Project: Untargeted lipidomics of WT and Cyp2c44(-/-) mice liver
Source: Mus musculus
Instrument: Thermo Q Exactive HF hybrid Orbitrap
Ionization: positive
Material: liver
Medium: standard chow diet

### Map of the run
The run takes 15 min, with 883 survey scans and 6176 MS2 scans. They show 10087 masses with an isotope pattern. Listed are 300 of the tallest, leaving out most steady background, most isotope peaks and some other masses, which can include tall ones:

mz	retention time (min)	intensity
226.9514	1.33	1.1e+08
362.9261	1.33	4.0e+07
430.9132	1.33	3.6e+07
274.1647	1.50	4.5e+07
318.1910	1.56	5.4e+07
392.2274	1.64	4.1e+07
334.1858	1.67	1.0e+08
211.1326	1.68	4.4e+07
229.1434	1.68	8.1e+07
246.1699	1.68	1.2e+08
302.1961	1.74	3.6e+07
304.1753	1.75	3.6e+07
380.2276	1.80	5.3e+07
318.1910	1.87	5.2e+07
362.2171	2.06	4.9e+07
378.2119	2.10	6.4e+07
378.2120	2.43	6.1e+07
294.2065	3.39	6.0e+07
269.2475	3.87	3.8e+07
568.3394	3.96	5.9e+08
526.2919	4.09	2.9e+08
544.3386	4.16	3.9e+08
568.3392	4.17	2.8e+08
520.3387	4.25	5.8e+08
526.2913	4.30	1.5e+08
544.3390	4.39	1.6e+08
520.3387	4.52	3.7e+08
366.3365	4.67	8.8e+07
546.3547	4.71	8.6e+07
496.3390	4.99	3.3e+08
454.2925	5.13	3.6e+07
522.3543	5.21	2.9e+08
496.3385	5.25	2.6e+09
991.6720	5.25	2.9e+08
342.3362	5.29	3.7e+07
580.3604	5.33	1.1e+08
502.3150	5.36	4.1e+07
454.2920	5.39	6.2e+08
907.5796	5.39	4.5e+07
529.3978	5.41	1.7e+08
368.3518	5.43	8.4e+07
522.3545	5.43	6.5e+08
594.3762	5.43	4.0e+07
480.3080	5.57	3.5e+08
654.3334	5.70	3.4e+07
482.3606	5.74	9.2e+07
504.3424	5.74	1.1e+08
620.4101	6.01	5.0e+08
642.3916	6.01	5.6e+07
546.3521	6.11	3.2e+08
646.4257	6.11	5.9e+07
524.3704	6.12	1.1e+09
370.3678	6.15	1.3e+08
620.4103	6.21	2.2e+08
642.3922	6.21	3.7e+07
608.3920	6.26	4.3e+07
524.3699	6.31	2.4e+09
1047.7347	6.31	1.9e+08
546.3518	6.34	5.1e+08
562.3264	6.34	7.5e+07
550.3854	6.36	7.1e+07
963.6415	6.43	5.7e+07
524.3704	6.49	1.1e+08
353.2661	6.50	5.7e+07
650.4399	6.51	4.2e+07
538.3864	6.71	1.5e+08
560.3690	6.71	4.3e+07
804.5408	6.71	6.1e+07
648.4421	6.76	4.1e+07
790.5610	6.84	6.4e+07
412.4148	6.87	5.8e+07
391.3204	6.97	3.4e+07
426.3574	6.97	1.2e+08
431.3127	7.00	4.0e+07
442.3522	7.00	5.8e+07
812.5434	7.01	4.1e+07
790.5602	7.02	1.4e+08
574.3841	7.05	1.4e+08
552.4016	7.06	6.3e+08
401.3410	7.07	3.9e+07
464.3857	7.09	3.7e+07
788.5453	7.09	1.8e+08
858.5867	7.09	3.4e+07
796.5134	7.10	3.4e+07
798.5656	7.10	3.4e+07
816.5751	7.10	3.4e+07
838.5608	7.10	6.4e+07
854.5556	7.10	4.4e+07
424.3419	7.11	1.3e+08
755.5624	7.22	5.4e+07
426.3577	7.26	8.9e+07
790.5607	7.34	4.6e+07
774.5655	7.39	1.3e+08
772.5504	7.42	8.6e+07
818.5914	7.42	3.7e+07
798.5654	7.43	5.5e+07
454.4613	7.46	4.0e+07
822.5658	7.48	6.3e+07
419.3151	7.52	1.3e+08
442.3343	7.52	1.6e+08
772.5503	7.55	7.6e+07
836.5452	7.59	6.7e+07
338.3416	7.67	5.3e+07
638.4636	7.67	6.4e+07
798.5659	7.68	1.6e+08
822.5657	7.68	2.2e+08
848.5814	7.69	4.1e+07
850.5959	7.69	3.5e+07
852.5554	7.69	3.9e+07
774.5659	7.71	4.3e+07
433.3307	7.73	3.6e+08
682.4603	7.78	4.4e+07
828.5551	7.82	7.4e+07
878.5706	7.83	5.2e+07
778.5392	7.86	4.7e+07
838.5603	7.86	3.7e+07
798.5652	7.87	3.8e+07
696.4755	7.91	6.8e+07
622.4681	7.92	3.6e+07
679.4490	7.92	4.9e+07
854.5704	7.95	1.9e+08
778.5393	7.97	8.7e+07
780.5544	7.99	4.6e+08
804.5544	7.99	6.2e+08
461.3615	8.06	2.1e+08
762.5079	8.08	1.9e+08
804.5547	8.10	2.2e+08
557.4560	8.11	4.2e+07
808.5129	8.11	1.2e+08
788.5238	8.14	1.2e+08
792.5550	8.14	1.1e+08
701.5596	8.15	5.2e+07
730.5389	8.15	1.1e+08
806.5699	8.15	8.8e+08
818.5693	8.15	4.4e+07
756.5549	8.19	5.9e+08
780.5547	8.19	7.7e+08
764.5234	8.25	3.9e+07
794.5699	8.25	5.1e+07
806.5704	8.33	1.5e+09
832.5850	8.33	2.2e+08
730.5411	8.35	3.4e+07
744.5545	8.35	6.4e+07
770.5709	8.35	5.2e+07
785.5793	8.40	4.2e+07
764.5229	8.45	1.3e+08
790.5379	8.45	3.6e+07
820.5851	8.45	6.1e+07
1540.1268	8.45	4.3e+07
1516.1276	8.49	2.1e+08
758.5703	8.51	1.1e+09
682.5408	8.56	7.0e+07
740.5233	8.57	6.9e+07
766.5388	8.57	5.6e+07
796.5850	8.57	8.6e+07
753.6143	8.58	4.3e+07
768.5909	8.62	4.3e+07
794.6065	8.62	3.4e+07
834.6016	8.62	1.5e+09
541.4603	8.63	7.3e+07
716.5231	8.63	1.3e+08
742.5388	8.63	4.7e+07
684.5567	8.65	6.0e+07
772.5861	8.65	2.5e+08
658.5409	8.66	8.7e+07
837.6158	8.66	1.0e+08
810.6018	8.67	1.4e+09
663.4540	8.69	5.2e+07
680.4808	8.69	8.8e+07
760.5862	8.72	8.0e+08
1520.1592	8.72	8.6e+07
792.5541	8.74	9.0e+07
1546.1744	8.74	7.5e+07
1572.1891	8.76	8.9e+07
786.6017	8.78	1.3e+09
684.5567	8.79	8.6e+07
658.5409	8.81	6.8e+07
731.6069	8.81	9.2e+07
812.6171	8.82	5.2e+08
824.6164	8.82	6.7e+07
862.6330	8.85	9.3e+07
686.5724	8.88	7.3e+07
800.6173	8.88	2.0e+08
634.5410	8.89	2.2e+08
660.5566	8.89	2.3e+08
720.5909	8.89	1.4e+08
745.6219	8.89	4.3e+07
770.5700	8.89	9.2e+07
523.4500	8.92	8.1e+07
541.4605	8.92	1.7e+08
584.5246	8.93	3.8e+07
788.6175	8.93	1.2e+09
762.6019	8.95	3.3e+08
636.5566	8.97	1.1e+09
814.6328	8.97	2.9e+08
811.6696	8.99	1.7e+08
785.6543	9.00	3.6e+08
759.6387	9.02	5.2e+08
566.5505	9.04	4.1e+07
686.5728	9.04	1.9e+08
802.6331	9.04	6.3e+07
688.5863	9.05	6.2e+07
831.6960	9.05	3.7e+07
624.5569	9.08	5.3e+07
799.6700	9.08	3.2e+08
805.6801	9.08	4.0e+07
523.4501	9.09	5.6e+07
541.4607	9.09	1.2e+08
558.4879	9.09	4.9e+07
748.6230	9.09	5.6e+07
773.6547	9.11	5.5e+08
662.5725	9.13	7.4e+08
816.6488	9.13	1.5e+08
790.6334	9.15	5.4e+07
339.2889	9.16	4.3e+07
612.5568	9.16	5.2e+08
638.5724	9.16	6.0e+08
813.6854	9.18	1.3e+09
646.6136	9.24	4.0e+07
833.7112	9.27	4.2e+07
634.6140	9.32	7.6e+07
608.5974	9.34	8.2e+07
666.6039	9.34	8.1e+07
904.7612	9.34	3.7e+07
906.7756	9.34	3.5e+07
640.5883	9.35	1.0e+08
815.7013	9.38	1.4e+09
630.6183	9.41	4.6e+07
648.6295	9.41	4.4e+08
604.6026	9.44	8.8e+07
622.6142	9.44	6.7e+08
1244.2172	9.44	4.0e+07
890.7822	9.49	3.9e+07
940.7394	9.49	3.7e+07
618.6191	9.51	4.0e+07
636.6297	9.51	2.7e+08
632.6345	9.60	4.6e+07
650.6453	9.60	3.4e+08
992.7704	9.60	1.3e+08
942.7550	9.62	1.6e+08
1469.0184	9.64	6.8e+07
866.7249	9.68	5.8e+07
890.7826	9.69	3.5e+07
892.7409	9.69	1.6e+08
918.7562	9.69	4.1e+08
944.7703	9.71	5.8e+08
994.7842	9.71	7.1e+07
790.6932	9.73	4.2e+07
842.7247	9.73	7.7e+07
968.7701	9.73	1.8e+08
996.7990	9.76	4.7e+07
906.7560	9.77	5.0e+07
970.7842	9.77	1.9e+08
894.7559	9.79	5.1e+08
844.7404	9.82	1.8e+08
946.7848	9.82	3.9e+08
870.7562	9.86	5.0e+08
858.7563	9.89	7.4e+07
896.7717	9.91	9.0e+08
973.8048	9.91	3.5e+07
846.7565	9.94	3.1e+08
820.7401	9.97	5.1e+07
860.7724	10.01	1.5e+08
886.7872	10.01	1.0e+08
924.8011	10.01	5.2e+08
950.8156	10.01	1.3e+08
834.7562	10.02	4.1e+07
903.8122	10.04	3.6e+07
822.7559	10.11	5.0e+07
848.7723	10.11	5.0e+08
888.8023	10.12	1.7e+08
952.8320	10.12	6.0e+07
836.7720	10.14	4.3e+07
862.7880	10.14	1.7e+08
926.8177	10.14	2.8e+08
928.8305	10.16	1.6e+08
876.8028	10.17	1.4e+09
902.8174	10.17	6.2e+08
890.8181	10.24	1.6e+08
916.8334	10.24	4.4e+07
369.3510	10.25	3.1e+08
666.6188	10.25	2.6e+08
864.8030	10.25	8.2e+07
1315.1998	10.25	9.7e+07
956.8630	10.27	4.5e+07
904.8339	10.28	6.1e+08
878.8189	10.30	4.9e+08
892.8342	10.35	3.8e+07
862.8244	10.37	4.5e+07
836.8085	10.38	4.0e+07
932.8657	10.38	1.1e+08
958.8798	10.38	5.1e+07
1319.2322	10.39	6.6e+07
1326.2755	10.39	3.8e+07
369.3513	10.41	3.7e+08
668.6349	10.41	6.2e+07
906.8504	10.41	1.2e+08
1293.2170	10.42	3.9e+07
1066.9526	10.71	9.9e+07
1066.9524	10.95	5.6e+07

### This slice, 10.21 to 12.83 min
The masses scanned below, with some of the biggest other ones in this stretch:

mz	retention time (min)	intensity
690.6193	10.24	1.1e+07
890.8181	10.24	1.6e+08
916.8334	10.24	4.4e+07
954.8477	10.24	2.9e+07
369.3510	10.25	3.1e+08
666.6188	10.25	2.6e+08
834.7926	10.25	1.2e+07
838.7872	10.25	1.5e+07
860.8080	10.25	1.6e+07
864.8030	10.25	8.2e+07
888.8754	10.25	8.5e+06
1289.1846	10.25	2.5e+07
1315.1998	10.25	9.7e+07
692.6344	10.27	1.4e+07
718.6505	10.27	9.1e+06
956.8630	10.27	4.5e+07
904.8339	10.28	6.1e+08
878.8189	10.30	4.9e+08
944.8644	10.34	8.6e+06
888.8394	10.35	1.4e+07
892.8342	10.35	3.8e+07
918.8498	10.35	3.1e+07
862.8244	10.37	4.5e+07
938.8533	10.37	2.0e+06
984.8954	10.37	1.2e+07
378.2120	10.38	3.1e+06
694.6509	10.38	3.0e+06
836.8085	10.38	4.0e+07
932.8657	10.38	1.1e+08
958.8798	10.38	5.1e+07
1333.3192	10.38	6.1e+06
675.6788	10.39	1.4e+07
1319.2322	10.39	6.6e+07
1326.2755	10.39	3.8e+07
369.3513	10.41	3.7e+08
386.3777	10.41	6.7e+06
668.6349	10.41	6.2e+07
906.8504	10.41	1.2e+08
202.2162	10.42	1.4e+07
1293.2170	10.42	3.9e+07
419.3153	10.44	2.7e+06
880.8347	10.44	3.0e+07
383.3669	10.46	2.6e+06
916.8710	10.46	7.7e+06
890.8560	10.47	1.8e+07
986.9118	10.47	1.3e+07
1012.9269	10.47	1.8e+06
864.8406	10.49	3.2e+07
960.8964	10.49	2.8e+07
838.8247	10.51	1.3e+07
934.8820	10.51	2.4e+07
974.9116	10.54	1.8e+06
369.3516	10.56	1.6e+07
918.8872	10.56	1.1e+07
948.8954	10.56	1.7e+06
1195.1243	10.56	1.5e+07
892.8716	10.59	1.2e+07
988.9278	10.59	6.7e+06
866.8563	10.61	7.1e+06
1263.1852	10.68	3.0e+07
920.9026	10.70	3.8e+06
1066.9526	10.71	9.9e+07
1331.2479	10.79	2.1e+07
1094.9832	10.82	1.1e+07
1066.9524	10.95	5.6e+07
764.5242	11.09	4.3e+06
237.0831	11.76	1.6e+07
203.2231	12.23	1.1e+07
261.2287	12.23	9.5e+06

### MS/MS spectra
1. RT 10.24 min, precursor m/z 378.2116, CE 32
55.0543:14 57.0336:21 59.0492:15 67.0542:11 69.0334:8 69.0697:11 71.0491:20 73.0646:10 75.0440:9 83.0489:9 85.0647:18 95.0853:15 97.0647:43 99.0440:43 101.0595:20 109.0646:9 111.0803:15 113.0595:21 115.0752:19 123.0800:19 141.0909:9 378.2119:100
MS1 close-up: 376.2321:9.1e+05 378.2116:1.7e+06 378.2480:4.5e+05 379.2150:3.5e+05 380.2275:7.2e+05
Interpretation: Tentative composition C17H32NO8+.
Fragment ions: 378.2119: C17H32NO8+ (precursor); 141.0909: C8H13O2+; 115.0752: C6H11O2+; 113.0595: C6H9O2+; 111.0803: C7H11O+; 109.0646: C7H9O+; 101.0595: C5H9O2+; 99.0440: C5H7O2+; 97.0647: C6H9O+; 95.0853: C7H11+; 85.0647: C5H9O+; 83.0489: C5H7O+; 75.0440: C3H7O2+; 73.0646: C4H9O+; 71.0491: C4H7O+; 69.0697: C5H9+; 69.0334: C4H5O+; 67.0542: C5H7+; 59.0492: C3H7O+; 57.0336: C3H5O+; 55.0543: C4H7+

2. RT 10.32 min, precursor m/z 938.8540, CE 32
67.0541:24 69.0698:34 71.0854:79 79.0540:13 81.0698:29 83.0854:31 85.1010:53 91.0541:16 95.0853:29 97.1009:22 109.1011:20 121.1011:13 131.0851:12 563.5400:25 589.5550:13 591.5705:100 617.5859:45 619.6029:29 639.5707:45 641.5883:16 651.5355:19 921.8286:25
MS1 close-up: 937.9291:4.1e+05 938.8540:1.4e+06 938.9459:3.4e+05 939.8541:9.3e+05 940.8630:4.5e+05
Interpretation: Tentative composition C61H112NO5+.
Fragment ions: 921.8286: C61H109O5+ (NH3 lost); 641.5883: C43H77O3+; 639.5707: C43H75O3+; 619.6029: C41H79O3+; 617.5859: C41H77O3+; 591.5705: C39H75O3+; 589.5550: C39H73O3+; 563.5400: C37H71O3+; 131.0851: C10H11+; 109.1011: C8H13+; 97.1009: C7H13+; 95.0853: C7H11+; 91.0541: C7H7+; 85.1010: C6H13+; 83.0854: C6H11+; 81.0698: C6H9+; 79.0540: C6H7+; 71.0854: C5H11+; 69.0698: C5H9+; 67.0541: C5H7+

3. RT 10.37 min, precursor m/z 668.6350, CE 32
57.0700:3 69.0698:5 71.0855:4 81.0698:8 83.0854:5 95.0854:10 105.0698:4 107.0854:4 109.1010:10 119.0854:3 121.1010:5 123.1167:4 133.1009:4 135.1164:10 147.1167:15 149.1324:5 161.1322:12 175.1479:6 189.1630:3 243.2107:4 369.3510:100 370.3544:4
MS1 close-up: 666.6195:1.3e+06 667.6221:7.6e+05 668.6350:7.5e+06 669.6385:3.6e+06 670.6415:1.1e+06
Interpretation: Level 3: CE 18:1 | C45H78O2 | [M+NH4]+. Double-bond position and branching are not determined.
Fragment ions: 369.3510: C27H45+; 175.1479: C13H19+; 161.1322: C12H17+; 149.1324: C11H17+; 147.1167: C11H15+; 135.1164: C10H15+; 109.1010: C8H13+; 107.0854: C8H11+; 95.0854: C7H11+; 83.0854: C6H11+; 81.0698: C6H9+; 69.0698: C5H9+

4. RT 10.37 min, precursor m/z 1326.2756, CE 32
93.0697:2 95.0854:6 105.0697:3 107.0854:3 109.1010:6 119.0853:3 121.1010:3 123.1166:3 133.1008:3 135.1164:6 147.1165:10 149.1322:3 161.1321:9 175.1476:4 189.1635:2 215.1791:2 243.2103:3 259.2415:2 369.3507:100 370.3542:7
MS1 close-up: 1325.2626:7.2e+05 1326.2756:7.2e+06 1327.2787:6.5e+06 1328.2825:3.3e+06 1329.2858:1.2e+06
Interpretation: Small ions: 161.1321 C12H17+, 147.1165 C11H15+, 135.1164 C10H15+, 109.1010 C8H13+, 95.0854 C7H11+. No formula scored well. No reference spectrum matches.

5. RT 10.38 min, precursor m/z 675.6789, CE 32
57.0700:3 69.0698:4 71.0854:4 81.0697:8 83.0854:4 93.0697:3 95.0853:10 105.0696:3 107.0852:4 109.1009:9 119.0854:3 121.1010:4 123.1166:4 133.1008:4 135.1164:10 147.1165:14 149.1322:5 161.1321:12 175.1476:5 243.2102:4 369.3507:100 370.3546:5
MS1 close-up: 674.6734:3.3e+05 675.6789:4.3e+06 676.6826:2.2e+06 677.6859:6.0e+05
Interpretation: Formula candidates: C49H87+, score 0.61; C44H87N2O2+, score 0.32. The first would be C49H86 as [M+H]+. Under C49H87+: assigned product ions: 369.3507 C27H45+, 175.1476 C13H19+, 161.1321 C12H17+, 149.1322 C11H17+, 147.1165 C11H15+, 135.1164 C10H15+, 109.1009 C8H13+, 95.0853 C7H11+, 83.0854 C6H11+, 81.0697 C6H9+, 69.0698 C5H9+. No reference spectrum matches.

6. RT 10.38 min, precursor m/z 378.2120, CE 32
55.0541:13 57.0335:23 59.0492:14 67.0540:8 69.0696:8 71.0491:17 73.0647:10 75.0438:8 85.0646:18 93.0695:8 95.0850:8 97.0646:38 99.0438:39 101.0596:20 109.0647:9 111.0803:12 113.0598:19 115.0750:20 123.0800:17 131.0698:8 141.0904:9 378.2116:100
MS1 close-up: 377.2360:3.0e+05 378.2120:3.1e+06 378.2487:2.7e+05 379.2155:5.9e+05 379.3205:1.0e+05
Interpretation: Tentative composition C17H32NO8+.
Fragment ions: 378.2116: C17H32NO8+ (precursor); 141.0904: C8H13O2+; 131.0698: C6H11O3+; 115.0750: C6H11O2+; 113.0598: C6H9O2+; 111.0803: C7H11O+; 109.0647: C7H9O+; 101.0596: C5H9O2+; 99.0438: C5H7O2+; 97.0646: C6H9O+; 95.0850: C7H11+; 93.0695: C7H9+; 85.0646: C5H9O+; 75.0438: C3H7O2+; 73.0647: C4H9O+; 71.0491: C4H7O+; 69.0696: C5H9+; 67.0540: C5H7+; 59.0492: C3H7O+; 57.0335: C3H5O+; 55.0541: C4H7+

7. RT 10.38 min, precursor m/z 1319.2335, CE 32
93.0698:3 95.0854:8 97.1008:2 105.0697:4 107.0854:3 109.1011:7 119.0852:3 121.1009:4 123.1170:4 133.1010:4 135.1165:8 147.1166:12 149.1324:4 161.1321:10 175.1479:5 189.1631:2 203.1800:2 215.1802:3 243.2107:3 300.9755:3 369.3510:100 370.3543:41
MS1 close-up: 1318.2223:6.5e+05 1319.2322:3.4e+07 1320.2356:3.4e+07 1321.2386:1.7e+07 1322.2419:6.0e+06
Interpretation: Comes out with scan 3, and the two masses fit one molecule, C45H78O2, as [M+NH4]+ there and [2M+NH4]+ here. Likely the lipid CE 18:1 (C45H78O2, [2M+NH4]+). This ion alone may not settle the call.
Fragment ions: 369.3510: C27H45+; 175.1479: C13H19+; 161.1321: C12H17+; 149.1324: C11H17+; 147.1166: C11H15+; 135.1165: C10H15+; 109.1011: C8H13+; 95.0854: C7H11+

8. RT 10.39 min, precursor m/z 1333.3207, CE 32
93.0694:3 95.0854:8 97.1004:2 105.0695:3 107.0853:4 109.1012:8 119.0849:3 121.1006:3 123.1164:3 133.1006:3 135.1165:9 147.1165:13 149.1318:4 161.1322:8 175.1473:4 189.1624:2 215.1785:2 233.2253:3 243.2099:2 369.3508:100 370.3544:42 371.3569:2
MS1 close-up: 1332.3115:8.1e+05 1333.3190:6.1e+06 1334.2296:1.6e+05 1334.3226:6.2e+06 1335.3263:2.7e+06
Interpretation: Small ions: 161.1322 C12H17+, 147.1165 C11H15+, 135.1165 C10H15+, 109.1012 C8H13+, 95.0854 C7H11+. No formula scored well. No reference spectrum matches.

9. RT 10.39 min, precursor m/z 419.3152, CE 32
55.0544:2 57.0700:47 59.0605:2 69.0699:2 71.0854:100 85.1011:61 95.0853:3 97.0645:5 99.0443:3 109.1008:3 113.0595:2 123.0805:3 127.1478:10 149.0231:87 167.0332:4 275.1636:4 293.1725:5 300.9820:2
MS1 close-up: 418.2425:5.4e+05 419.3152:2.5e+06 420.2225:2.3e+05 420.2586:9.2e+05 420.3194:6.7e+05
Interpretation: Likely formula C26H42O4 ([M+H]+, ion C26H43O4+). Class: Benzene and substituted derivatives.
Fragment ions: 293.1725: C17H25O4+; 275.1636: C17H23O3+; 167.0332: C8H7O4+; 149.0231: C8H5O3+; 127.1478: C9H19+; 97.0645: C6H9O+; 85.1011: C6H13+; 71.0854: C5H11+; 57.0700: C4H9+

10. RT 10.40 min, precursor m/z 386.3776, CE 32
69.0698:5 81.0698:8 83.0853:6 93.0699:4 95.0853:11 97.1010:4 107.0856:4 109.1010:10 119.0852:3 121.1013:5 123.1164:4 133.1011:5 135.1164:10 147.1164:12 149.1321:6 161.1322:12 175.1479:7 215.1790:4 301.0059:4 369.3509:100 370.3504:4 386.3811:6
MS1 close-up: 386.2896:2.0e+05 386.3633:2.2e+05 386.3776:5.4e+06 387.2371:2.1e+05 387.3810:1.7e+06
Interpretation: The ion is C27H48N+. Class: Steroids and steroid derivatives.
Fragment ions: 386.3811: C27H48N+ (precursor); 369.3509: C27H45+ (NH3 lost); 175.1479: C13H19+; 161.1322: C12H17+; 149.1321: C11H17+; 147.1164: C11H15+; 135.1164: C10H15+; 133.1011: C10H13+; 109.1010: C8H13+; 97.1010: C7H13+; 95.0853: C7H11+; 83.0853: C6H11+; 81.0698: C6H9+; 69.0698: C5H9+

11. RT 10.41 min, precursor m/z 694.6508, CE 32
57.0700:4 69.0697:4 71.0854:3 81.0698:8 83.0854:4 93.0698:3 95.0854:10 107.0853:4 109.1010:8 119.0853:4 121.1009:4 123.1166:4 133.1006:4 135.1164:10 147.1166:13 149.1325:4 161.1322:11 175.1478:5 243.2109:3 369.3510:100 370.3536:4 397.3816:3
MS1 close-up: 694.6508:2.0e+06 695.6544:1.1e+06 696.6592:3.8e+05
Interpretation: cholesteryl ester; CE 20:2; C47H80O2; [M+NH4]+.
Fragment ions: 369.3510: C27H45+; 175.1478: C13H19+; 161.1322: C12H17+; 147.1166: C11H15+; 135.1164: C10H15+; 133.1006: C10H13+; 109.1010: C8H13+; 95.0854: C7H11+; 83.0854: C6H11+; 81.0698: C6H9+; 69.0697: C5H9+

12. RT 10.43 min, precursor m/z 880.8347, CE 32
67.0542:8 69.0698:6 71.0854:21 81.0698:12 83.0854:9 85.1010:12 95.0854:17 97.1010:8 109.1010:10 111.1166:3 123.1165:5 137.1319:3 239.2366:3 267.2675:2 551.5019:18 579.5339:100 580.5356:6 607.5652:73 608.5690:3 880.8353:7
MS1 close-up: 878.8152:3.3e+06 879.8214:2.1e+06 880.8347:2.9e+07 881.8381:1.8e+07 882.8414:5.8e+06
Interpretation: Level 3: TG 52:0 | C55H106O6 | [M+NH4]+.
Fragment ions: 880.8353: C55H110NO6+ (precursor); 607.5652: C39H75O4+; 579.5339: C37H71O4+; 551.5019: C35H67O4+; 109.1010: C8H13+; 97.1010: C7H13+; 95.0854: C7H11+; 85.1010: C6H13+; 83.0854: C6H11+; 81.0698: C6H9+; 71.0854: C5H11+; 69.0698: C5H9+; 67.0542: C5H7+

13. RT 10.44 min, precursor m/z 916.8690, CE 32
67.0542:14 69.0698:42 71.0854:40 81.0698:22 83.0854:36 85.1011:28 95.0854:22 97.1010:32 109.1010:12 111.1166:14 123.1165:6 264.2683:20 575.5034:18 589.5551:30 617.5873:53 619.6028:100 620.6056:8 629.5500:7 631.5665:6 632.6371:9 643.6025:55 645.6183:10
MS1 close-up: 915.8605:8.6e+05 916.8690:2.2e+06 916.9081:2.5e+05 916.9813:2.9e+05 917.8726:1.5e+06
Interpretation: The ion is C59H114NO5+. Class: Glycerolipids.
Fragment ions: 645.6183: C43H81O3+; 643.6025: C43H79O3+; 632.6371: C42H82NO2+; 631.5665: C41H75O4+; 619.6028: C41H79O3+; 617.5873: C41H77O3+; 589.5551: C39H73O3+; 575.5034: C37H67O4+; 264.2683: C18H34N+; 111.1166: C8H15+; 109.1010: C8H13+; 97.1010: C7H13+; 95.0854: C7H11+; 85.1011: C6H13+; 83.0854: C6H11+; 81.0698: C6H9+; 71.0854: C5H11+; 69.0698: C5H9+; 67.0542: C5H7+

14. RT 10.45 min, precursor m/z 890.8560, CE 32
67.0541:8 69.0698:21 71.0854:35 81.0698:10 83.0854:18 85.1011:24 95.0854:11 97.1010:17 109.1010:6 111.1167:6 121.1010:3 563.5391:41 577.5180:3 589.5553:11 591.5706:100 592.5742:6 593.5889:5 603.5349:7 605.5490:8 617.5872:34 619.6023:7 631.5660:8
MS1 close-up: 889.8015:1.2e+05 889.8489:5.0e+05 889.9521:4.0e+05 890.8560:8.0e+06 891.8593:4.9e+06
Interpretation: Tentative composition C57H112NO5+.
Fragment ions: 619.6023: C41H79O3+; 617.5872: C41H77O3+; 605.5490: C39H73O4+; 593.5889: C39H77O3+; 591.5706: C39H75O3+; 589.5553: C39H73O3+; 563.5391: C37H71O3+; 111.1167: C8H15+; 109.1010: C8H13+; 97.1010: C7H13+; 95.0854: C7H11+; 85.1011: C6H13+; 83.0854: C6H11+; 81.0698: C6H9+; 71.0854: C5H11+; 69.0698: C5H9+; 67.0541: C5H7+

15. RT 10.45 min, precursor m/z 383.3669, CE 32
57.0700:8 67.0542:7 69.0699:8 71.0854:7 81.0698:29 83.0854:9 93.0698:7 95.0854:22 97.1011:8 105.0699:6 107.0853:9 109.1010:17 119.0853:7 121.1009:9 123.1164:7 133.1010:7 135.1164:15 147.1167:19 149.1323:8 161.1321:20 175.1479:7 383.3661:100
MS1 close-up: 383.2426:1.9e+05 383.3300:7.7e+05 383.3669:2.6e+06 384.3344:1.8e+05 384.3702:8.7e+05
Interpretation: The ion is C28H47+. Class: Steroids and steroid derivatives.
Fragment ions: 383.3661: C28H47+ (precursor); 175.1479: C13H19+; 161.1321: C12H17+; 149.1323: C11H17+; 147.1167: C11H15+; 135.1164: C10H15+; 133.1010: C10H13+; 119.0853: C9H11+; 109.1010: C8H13+; 107.0853: C8H11+; 105.0699: C8H9+; 97.1011: C7H13+; 95.0854: C7H11+; 93.0698: C7H9+; 83.0854: C6H11+; 81.0698: C6H9+; 71.0854: C5H11+; 69.0699: C5H9+; 67.0542: C5H7+; 57.0700: C4H9+
Ranked candidates: Campesterol, CC(C)C(C)CCC(C)C1CCC2C3CC=C4CC(O)CCC4(C)C3CCC12C as [M+H-H2O]+: 0.26; 6alpha-hydroxycampestanol, CC(C)C(C)CCC(C)C1CCC2C3CC(O)C4CC(O)CCC4(C)C3CCC12C as [M+H-2H2O]+: 0.04; not listed: 0.70

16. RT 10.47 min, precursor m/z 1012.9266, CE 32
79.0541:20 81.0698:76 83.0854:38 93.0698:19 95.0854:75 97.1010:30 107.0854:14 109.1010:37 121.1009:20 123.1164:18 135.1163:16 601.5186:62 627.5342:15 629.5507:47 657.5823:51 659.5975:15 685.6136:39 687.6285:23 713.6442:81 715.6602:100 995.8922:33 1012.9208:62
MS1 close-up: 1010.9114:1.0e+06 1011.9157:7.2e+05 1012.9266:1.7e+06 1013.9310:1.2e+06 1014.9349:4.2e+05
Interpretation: triacylglycerol; TG 62:4; C65H118O6; [M+NH4]+. Sum composition; the individual chains are not resolved.
Fragment ions: 1012.9208: C65H122NO6+ (precursor); 995.8922: C65H119O6+ (NH3 lost); 715.6602: C47H87O4+; 713.6442: C47H85O4+; 687.6285: C45H83O4+; 685.6136: C45H81O4+; 659.5975: C43H79O4+; 657.5823: C43H77O4+; 629.5507: C41H73O4+; 627.5342: C41H71O4+; 601.5186: C39H69O4+; 135.1163: C10H15+; 109.1010: C8H13+; 107.0854: C8H11+; 97.1010: C7H13+; 95.0854: C7H11+; 93.0698: C7H9+; 83.0854: C6H11+; 81.0698: C6H9+; 79.0541: C6H7+

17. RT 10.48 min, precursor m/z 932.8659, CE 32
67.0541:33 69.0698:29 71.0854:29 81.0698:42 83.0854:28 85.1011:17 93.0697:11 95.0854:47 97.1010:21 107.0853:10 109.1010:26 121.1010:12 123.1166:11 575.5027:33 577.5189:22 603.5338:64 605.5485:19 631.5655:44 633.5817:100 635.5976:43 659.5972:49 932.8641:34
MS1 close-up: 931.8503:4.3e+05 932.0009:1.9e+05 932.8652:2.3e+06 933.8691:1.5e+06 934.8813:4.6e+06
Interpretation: Level 3: TG 56:2 | C59H110O6 | [M+NH4]+.
Fragment ions: 932.8641: C59H114NO6+ (precursor); 659.5972: C43H79O4+; 635.5976: C41H79O4+; 633.5817: C41H77O4+; 631.5655: C41H75O4+; 605.5485: C39H73O4+; 603.5338: C39H71O4+; 577.5189: C37H69O4+; 575.5027: C37H67O4+; 109.1010: C8H13+; 107.0853: C8H11+; 97.1010: C7H13+; 95.0854: C7H11+; 93.0697: C7H9+; 85.1011: C6H13+; 83.0854: C6H11+; 81.0698: C6H9+; 71.0854: C5H11+; 69.0698: C5H9+; 67.0541: C5H7+

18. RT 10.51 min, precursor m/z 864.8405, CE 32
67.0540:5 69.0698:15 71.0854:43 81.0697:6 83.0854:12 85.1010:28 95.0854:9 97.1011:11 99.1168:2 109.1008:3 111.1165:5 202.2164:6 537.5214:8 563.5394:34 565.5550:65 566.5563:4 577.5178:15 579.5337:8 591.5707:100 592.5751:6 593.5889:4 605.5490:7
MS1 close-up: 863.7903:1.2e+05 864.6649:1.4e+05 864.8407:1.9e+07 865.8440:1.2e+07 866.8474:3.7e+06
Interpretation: Likely formula C55H106O5 ([M+NH4]+, ion C55H110NO5+). Class: Glycerolipids.
Fragment ions: 591.5707: C39H75O3+; 579.5337: C37H71O4+; 565.5550: C37H73O3+; 563.5394: C37H71O3+; 537.5214: C35H69O3+; 202.2164: C12H28NO+; 111.1165: C8H15+; 97.1011: C7H13+; 95.0854: C7H11+; 85.1010: C6H13+; 83.0854: C6H11+; 81.0697: C6H9+; 71.0854: C5H11+; 69.0698: C5H9+; 67.0540: C5H7+

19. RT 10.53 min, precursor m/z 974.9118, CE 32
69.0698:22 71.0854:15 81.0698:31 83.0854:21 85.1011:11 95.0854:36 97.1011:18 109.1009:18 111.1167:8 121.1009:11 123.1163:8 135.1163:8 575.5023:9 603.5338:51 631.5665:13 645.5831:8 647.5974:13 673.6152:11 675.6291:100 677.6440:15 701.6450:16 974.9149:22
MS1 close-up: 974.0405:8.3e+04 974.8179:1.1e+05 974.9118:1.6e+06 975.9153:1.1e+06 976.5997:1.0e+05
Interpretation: Lipid: TG 59:2 (C62H116O6, [M+NH4]+).
Fragment ions: 974.9149: C62H120NO6+ (precursor); 701.6450: C46H85O4+; 677.6440: C44H85O4+; 675.6291: C44H83O4+; 673.6152: C44H81O4+; 647.5974: C42H79O4+; 645.5831: C42H77O4+; 631.5665: C41H75O4+; 603.5338: C39H71O4+; 575.5023: C37H67O4+; 135.1163: C10H15+; 111.1167: C8H15+; 109.1009: C8H13+; 97.1011: C7H13+; 95.0854: C7H11+; 85.1011: C6H13+; 83.0854: C6H11+; 81.0698: C6H9+; 71.0854: C5H11+; 69.0698: C5H9+

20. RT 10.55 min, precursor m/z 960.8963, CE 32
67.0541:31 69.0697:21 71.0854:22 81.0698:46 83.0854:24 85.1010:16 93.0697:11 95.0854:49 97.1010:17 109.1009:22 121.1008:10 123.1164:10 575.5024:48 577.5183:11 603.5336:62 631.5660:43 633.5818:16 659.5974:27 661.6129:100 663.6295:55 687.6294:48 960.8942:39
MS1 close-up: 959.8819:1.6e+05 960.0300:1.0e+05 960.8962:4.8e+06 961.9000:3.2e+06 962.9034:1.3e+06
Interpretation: triacylglycerol; TG 58:2; C61H114O6; [M+NH4]+.
Fragment ions: 960.8942: C61H118NO6+ (precursor); 687.6294: C45H83O4+; 663.6295: C43H83O4+; 661.6129: C43H81O4+; 659.5974: C43H79O4+; 633.5818: C41H77O4+; 631.5660: C41H75O4+; 603.5336: C39H71O4+; 577.5183: C37H69O4+; 575.5024: C37H67O4+; 109.1009: C8H13+; 97.1010: C7H13+; 95.0854: C7H11+; 93.0697: C7H9+; 85.1010: C6H13+; 83.0854: C6H11+; 81.0698: C6H9+; 71.0854: C5H11+; 69.0697: C5H9+; 67.0541: C5H7+

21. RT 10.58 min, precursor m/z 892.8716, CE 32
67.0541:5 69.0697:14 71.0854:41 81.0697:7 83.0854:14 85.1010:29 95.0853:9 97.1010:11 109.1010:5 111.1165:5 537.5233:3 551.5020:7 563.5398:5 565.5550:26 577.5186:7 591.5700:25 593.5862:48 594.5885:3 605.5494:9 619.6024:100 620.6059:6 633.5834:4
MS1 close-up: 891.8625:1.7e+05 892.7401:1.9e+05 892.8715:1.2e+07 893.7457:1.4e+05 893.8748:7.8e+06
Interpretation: Tentative composition C57H114NO5+.
Fragment ions: 619.6024: C41H79O3+; 593.5862: C39H77O3+; 591.5700: C39H75O3+; 565.5550: C37H73O3+; 563.5398: C37H71O3+; 551.5020: C35H67O4+; 111.1165: C8H15+; 109.1010: C8H13+; 97.1010: C7H13+; 95.0853: C7H11+; 85.1010: C6H13+; 83.0854: C6H11+; 81.0697: C6H9+; 71.0854: C5H11+; 69.0697: C5H9+; 67.0541: C5H7+

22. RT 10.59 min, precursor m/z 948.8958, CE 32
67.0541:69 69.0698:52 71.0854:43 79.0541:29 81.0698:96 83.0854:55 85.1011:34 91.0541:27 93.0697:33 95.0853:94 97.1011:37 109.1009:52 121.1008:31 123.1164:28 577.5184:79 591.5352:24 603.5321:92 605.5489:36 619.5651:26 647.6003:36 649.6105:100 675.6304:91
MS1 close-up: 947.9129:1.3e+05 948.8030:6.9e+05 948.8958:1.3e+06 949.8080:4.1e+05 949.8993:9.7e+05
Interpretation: The ion is C60H118NO6+. Class: Glycerolipids.
Fragment ions: 675.6304: C44H83O4+; 649.6105: C42H81O4+; 647.6003: C42H79O4+; 619.5651: C40H75O4+; 605.5489: C39H73O4+; 591.5352: C38H71O4+; 577.5184: C37H69O4+; 109.1009: C8H13+; 97.1011: C7H13+; 95.0853: C7H11+; 93.0697: C7H9+; 91.0541: C7H7+; 85.1011: C6H13+; 83.0854: C6H11+; 81.0698: C6H9+; 79.0541: C6H7+; 71.0854: C5H11+; 69.0698: C5H9+; 67.0541: C5H7+

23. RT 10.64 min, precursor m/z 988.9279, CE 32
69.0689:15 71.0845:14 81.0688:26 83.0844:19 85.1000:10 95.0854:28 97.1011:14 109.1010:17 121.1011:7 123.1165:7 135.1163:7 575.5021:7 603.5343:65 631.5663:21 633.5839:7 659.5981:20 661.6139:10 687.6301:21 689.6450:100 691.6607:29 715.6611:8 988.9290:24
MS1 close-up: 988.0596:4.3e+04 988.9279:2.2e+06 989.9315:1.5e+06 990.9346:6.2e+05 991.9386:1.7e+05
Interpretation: Lipid: TG 60:2 (C63H118O6, [M+NH4]+).
Fragment ions: 988.9290: C63H122NO6+ (precursor); 715.6611: C47H87O4+; 691.6607: C45H87O4+; 689.6450: C45H85O4+; 687.6301: C45H83O4+; 661.6139: C43H81O4+; 659.5981: C43H79O4+; 633.5839: C41H77O4+; 631.5663: C41H75O4+; 603.5343: C39H71O4+; 575.5021: C37H67O4+; 135.1163: C10H15+; 109.1010: C8H13+; 97.1011: C7H13+; 95.0854: C7H11+; 85.1000: C6H13+; 83.0844: C6H11+; 81.0688: C6H9+; 71.0845: C5H11+; 69.0689: C5H9+

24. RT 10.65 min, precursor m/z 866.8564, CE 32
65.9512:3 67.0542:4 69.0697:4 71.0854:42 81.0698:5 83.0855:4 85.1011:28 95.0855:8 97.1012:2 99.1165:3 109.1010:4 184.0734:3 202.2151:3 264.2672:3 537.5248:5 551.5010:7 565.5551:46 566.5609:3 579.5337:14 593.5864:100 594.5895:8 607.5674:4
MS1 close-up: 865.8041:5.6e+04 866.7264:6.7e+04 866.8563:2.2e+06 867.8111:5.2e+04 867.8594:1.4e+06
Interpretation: Tentative: TG O-52:0 (C55H108O5, [M+NH4]+). Only the total of carbons and double bonds is known. Class: ether triacylglycerol.
Fragment ions: 593.5864: C39H77O3+; 537.5248: C35H69O3+; 99.1165: C7H15+; 85.1011: C6H13+; 71.0854: C5H11+

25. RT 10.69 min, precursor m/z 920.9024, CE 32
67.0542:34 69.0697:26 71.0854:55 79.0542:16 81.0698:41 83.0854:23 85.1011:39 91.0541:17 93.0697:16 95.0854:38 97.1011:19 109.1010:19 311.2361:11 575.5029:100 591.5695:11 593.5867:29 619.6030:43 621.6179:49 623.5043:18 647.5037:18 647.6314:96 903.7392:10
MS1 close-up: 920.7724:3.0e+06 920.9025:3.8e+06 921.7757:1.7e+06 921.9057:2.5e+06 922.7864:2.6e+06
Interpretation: The ion is C59H118NO5+. Class: Glycerolipids.
Fragment ions: 647.6314: C43H83O3+; 621.6179: C41H81O3+; 619.6030: C41H79O3+; 593.5867: C39H77O3+; 591.5695: C39H75O3+; 311.2361: C22H31O+; 109.1010: C8H13+; 97.1011: C7H13+; 95.0854: C7H11+; 93.0697: C7H9+; 91.0541: C7H7+; 85.1011: C6H13+; 83.0854: C6H11+; 81.0698: C6H9+; 79.0542: C6H7+; 71.0854: C5H11+; 69.0697: C5H9+; 67.0542: C5H7+

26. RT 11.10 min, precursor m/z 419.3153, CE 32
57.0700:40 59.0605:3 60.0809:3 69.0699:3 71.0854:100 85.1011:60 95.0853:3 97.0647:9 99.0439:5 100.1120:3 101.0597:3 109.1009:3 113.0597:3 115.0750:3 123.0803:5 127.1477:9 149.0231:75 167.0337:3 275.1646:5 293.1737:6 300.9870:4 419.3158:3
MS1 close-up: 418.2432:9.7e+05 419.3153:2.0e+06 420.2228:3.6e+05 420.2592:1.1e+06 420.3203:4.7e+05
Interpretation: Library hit: Diisononyl phthalate; C26H42O4; [M+H]+; CC(C)CCCCCCOC(=O)c1ccccc1C(=O)OCCCCCCC(C)C. Alternative with the same formula: Bis(3,5,5-trimethylhexyl) phthalate (CC(CCOC(=O)c1ccccc1C(=O)OCCC(C)CC(C)(C)C)CC(C)(C)C). (Benzene and substituted derivatives).
Fragment ions: 419.3158: C26H43O4+ (precursor); 293.1737: C17H25O4+; 149.0231: C8H5O3+; 85.1011: C6H13+; 71.0854: C5H11+; 57.0700: C4H9+

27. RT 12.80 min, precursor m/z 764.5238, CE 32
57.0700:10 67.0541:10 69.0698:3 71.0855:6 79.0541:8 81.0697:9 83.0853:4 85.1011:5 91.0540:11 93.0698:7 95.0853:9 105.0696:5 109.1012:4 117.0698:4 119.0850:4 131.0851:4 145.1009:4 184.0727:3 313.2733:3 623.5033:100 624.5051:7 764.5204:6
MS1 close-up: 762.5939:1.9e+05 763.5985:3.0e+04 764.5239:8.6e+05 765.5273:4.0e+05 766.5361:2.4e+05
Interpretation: phosphatidylethanolamine; PE 38:6; C43H74NO8P; [M+H]+.
Fragment ions: 764.5204: C43H75NO8P+ (precursor); 623.5033: C41H67O4+; 131.0851: C10H11+; 117.0698: C9H9+; 105.0696: C8H9+; 95.0853: C7H11+; 93.0698: C7H9+; 91.0540: C7H7+; 85.1011: C6H13+; 81.0697: C6H9+; 79.0541: C6H7+; 71.0855: C5H11+; 67.0541: C5H7+; 57.0700: C4H9+

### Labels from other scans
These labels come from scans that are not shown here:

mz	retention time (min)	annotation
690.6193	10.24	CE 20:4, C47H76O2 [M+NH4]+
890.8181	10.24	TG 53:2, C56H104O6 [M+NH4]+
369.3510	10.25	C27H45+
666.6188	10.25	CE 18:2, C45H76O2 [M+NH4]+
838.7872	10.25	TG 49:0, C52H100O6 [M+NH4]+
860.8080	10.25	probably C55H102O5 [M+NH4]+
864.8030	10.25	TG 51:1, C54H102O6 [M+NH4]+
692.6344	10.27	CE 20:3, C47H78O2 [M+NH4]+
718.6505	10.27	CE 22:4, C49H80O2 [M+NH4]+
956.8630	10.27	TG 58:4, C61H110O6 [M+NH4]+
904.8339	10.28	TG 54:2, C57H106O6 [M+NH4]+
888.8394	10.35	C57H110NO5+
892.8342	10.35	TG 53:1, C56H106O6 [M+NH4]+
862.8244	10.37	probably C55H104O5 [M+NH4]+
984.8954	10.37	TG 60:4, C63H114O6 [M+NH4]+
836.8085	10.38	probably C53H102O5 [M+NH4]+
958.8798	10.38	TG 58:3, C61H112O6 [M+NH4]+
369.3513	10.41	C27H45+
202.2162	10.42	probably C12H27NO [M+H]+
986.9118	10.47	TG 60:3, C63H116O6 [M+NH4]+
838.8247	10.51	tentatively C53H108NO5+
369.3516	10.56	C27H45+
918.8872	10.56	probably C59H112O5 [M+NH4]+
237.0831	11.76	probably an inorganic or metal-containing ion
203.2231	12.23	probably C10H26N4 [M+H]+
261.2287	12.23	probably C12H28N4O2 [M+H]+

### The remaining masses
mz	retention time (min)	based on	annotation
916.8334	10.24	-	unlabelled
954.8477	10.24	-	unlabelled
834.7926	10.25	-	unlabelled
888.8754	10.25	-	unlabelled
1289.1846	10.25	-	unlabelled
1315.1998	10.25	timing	probably [2M+NH4]+ of the molecule that gives 666.6188 (CE 18:2)
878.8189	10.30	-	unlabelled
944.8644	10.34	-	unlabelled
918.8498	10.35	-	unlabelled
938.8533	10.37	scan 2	tentatively C61H112NO5+
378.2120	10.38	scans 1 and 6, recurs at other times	tentatively C17H32NO8+ (perhaps background, or a peak's tail)
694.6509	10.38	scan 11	CE 20:2, C47H80O2 [M+NH4]+
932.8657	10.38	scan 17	TG 56:2, C59H110O6 [M+NH4]+
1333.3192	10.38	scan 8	unlabelled
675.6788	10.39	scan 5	unlabelled
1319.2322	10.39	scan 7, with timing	probably [2M+NH4]+ of the molecule that gives 668.6349 (CE 18:1)
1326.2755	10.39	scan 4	unlabelled
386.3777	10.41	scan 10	C27H48N+
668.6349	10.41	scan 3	CE 18:1, C45H78O2 [M+NH4]+
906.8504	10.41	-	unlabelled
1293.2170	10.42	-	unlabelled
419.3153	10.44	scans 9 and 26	putatively Diisononyl phthalate or an isomer, C26H42O4 [M+H]+, usually a lab contaminant
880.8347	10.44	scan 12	TG 52:0, C55H106O6 [M+NH4]+
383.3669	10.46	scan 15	C28H47+
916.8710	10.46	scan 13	C59H114NO5+
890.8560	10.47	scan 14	tentatively C57H112NO5+
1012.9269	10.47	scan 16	TG 62:4, C65H118O6 [M+NH4]+
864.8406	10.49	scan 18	probably C55H106O5 [M+NH4]+
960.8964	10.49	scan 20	TG 58:2, C61H114O6 [M+NH4]+
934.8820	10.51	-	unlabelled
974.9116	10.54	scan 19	TG 59:2, C62H116O6 [M+NH4]+
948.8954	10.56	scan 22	C60H118NO6+
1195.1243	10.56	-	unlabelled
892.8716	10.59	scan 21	tentatively C57H114NO5+
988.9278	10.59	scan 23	TG 60:2, C63H118O6 [M+NH4]+
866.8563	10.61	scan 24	tentatively TG O-52:0 or an isomer, C55H108O5 [M+NH4]+
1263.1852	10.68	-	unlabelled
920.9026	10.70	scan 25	C59H118NO5+
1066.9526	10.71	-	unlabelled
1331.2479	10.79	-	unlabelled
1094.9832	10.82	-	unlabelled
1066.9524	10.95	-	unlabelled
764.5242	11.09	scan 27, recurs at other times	PE 38:6, C43H74NO8P [M+H]+ (perhaps background, or a peak's tail)

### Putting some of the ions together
- At 10.25 min, 2 masses probably come from one molecule, CE 18:2 (C45H76O2): 666.6188 [M+NH4]+ and 1315.1998 [2M+NH4]+.
- At 10.41 min, 2 masses probably come from one molecule, CE 18:1 (C45H78O2): 668.6349 [M+NH4]+ and 1319.2322 [2M+NH4]+.